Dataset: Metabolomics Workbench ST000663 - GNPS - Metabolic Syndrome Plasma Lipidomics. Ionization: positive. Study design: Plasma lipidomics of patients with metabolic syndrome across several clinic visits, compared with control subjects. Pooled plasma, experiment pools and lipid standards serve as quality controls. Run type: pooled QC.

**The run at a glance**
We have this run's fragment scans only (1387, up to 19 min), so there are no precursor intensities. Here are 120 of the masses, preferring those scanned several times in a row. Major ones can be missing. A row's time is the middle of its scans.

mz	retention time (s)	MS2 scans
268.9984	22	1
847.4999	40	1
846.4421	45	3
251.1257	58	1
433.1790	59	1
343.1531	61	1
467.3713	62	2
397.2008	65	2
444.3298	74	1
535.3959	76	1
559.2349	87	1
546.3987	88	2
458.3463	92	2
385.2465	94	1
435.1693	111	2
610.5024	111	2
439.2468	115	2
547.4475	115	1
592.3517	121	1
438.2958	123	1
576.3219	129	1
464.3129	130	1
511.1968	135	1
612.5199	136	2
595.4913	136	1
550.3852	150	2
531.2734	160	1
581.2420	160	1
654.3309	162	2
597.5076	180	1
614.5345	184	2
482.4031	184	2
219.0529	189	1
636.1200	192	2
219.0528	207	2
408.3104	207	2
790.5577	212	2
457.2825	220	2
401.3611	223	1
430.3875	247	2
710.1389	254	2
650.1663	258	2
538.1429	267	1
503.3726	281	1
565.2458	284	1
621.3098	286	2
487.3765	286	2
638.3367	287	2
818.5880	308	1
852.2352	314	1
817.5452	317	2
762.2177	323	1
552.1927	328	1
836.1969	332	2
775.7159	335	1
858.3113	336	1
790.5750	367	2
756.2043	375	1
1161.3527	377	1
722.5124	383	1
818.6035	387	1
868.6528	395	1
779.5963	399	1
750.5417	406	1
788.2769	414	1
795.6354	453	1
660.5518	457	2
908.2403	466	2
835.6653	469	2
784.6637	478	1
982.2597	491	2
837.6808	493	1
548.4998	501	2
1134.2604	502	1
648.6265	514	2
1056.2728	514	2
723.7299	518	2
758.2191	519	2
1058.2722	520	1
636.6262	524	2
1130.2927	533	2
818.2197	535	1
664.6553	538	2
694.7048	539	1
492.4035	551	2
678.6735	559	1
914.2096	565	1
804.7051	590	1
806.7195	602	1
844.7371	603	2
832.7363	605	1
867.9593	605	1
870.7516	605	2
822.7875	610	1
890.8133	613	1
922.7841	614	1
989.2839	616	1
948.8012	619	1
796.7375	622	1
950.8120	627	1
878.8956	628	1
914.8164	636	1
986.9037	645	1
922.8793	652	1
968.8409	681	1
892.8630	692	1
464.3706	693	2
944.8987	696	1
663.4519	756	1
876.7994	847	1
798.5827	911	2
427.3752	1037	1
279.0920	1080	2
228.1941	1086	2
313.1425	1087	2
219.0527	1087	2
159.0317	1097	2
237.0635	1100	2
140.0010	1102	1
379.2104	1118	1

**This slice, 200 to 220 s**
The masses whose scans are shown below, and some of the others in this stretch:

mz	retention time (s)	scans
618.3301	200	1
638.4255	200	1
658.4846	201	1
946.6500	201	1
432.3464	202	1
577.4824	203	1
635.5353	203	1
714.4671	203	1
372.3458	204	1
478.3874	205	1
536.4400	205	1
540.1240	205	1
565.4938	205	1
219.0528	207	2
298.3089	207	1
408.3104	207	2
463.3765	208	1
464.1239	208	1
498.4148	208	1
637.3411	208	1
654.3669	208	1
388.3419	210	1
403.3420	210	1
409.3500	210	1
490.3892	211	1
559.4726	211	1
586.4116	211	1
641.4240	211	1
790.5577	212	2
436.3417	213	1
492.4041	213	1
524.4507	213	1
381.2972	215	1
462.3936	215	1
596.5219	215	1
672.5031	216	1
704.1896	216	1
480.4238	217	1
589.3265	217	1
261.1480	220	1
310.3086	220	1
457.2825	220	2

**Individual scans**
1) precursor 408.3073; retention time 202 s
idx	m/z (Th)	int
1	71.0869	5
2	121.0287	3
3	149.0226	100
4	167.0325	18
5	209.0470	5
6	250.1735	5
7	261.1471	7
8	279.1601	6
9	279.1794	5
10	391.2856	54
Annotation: Likely formula C24H38O4 ([M+NH4]+, ion C24H42NO4+). Estimated probability 0.87.
Annotated peaks: 149.0226 = C8H5O3+ | 279.1601 = C16H23O4+ | 391.2856 = C24H39O4+

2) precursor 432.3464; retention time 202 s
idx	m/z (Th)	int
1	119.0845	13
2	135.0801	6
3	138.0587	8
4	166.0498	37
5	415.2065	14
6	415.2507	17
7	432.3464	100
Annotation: Tentative composition C27H46NO3+. Estimated probability 0.53.
Annotated peaks: 119.0845 = C9H11+ | 135.0801 = C9H11O+ | 166.0498 = C8H8NO3+ | 432.3464 = C27H46NO3+ precursor

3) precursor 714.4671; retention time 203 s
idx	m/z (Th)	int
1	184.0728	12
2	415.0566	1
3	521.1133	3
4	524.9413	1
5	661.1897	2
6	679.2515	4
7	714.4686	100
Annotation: Likely formula C38H68NO9P ([M+H]+, ion C38H69NO9P+). Estimated probability 0.72.
Annotated peaks: 184.0728 = C5H15NO4P+ | 714.4686 = C38H69NO9P+ precursor

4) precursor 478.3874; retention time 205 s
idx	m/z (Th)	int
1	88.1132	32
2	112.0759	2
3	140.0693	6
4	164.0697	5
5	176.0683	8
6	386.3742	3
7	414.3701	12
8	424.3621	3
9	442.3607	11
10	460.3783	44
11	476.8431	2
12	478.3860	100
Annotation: The ion is C29H52NO4+. This scan alone may not settle the call. Estimated probability 0.96.
Annotated peaks: 112.0759 = C6H10NO+ | 164.0697 = C9H10NO2+ | 460.3783 = C29H50NO3+ | 478.3860 = C29H52NO4+ precursor

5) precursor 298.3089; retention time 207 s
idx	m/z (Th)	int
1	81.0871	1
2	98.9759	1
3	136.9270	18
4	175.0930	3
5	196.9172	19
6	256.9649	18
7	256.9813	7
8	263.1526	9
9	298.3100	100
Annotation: Tentative composition C19H40NO+.

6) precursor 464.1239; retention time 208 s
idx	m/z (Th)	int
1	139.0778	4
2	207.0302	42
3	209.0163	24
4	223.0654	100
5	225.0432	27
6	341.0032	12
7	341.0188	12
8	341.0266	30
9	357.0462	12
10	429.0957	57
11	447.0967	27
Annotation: Reads as siloxane background ion. Estimated probability 0.95.

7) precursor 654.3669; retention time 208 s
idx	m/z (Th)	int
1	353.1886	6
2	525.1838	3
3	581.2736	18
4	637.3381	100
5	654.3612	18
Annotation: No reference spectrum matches. Tentative formulas, best first: C34H56NO9S+ 0.24.

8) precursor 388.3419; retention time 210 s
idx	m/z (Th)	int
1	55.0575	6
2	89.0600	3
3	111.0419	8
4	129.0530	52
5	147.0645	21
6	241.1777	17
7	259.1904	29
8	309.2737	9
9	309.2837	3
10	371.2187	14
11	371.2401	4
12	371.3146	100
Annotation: The ion is C22H46NO4+. This ion alone may not settle the call. Estimated probability 0.92.
Annotated peaks: 147.0645 = C6H11O4+ | 259.1904 = C14H27O4+ | 371.3146 = C22H43O4+

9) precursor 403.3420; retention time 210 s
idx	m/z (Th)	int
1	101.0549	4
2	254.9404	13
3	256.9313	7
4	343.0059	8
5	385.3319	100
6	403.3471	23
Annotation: Likely formula C23H46O5 ([M+H]+, ion C23H47O5+). Estimated probability 0.86. Class: Fatty Acyls. This scan alone may not settle the call.
Chance of each structure for C23H46O5 [M+H]+: [3-hydroxy-2,2-bis(hydroxymethyl)propyl] octadecanoate, CCCCCCCCCCCCCCCCCC(=O)OCC(CO)(CO)CO, p=0.18 | CC(CCC(C(=O)OCC(CO)(CO)CO)C(C)CC(C)(C)C)CC(C)(C)C, p=0.05 | other, p=0.77
Annotated peaks: 385.3319 = C23H45O4+

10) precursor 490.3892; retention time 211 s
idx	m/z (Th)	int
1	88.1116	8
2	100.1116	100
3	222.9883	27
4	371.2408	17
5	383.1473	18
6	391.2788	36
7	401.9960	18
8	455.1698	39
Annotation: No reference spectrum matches. Formula: undetermined. Low-mass fragments fit 100.1116 C6H14N+, 88.1116 C5H14N+.

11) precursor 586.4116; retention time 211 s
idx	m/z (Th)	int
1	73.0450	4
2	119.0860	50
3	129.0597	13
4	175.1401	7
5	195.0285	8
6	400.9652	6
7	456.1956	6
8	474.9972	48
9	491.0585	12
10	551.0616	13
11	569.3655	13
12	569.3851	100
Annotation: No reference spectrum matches. Formula: undetermined. Precursor loses NH3 to 569.3851. Low-mass fragments fit 119.0860 C9H11+.

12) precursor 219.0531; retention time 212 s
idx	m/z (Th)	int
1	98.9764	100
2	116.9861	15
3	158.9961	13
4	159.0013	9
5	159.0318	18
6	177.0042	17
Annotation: Reads as metal adduct ion. Estimated probability 0.60.

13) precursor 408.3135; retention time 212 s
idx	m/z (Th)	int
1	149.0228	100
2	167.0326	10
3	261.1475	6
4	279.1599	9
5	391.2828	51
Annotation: Likely formula C24H38O4 ([M+NH4]+, ion C24H42NO4+). Estimated probability 0.87.
Annotated peaks: 149.0228 = C8H5O3+ | 279.1599 = C16H23O4+ | 391.2828 = C24H39O4+

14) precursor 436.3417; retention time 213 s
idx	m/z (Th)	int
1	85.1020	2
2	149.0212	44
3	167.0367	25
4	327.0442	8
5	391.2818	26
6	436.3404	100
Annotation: Tentative composition C26H46NO4+.

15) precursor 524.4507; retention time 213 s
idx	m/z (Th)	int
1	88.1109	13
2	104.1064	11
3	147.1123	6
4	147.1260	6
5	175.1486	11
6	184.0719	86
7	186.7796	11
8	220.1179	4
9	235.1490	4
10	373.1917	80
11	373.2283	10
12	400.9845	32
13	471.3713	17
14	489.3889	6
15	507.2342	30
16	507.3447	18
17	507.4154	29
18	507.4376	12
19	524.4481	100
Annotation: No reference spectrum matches. Formula: undetermined. Low-mass fragments fit 147.1123 C6H15N2O2+, 104.1064 C5H14NO+.

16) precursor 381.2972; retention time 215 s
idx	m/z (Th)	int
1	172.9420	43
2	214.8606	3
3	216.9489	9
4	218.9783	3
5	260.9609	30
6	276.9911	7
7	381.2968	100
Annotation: The ion is C21H42NaO4+. This ion alone may not settle the call.

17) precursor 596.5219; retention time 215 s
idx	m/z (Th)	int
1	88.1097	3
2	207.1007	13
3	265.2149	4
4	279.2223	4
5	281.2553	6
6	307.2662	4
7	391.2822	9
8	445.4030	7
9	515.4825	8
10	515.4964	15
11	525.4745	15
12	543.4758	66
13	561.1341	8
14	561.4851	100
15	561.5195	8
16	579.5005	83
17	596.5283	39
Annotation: Tentative composition C36H70NO5+. Estimated probability 0.76.
Annotated peaks: 207.1007 = C12H15O3+ | 515.4825 = C35H63O2+ | 543.4758 = C36H63O3+ | 561.4851 = C36H65O4+ | 579.5005 = C36H67O5+ | 596.5283 = C36H70NO5+ precursor

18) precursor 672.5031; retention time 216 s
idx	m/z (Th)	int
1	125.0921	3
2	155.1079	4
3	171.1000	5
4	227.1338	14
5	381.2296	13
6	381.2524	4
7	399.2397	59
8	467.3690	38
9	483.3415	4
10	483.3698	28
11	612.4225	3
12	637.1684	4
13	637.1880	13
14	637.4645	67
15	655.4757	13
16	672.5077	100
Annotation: Tentative composition C37H70NO9+.
Annotated peaks: 399.2397 = C21H35O7+ | 483.3698 = C28H51O6+ | 637.4645 = C37H65O8+ | 655.4757 = C37H67O9+ | 672.5077 = C37H70NO9+ precursor

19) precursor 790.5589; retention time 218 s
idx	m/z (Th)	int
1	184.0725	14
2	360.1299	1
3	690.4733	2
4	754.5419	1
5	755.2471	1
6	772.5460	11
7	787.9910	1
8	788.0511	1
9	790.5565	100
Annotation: Tentative composition C42H81NO10P+. Estimated probability 0.90.
Annotated peaks: 184.0725 = C5H15NO4P+ | 690.4733 = C36H69NO9P+ | 772.5460 = C42H79NO9P+ | 790.5565 = C42H81NO10P+ precursor

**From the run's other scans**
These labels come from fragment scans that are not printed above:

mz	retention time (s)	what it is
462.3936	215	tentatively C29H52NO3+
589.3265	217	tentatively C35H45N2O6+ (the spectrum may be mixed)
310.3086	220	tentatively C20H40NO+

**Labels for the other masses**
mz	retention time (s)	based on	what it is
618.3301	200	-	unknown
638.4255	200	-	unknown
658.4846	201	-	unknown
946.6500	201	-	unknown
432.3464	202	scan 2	tentatively C27H46NO3+
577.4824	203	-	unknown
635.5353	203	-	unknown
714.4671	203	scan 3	probably C38H68NO9P [M+H]+
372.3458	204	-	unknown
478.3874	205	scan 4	probably C29H52NO4+
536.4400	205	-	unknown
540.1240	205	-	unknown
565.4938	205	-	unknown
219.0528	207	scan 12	probably a metal adduct ion
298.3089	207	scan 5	tentatively C19H40NO+
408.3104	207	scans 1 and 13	probably C24H38O4 [M+NH4]+
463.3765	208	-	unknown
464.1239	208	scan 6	probably a siloxane background ion
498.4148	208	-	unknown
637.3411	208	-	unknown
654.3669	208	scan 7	unknown
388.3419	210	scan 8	probably C22H46NO4+
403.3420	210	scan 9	probably C23H46O5 [M+H]+
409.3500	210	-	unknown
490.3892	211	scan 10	unknown
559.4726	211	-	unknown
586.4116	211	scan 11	unknown
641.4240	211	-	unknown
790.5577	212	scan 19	tentatively C42H81NO10P+
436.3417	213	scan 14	tentatively C26H46NO4+
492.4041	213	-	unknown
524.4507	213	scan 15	unknown
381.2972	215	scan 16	probably C21H42NaO4+
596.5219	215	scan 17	tentatively C36H70NO5+
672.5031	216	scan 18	tentatively C37H70NO9+
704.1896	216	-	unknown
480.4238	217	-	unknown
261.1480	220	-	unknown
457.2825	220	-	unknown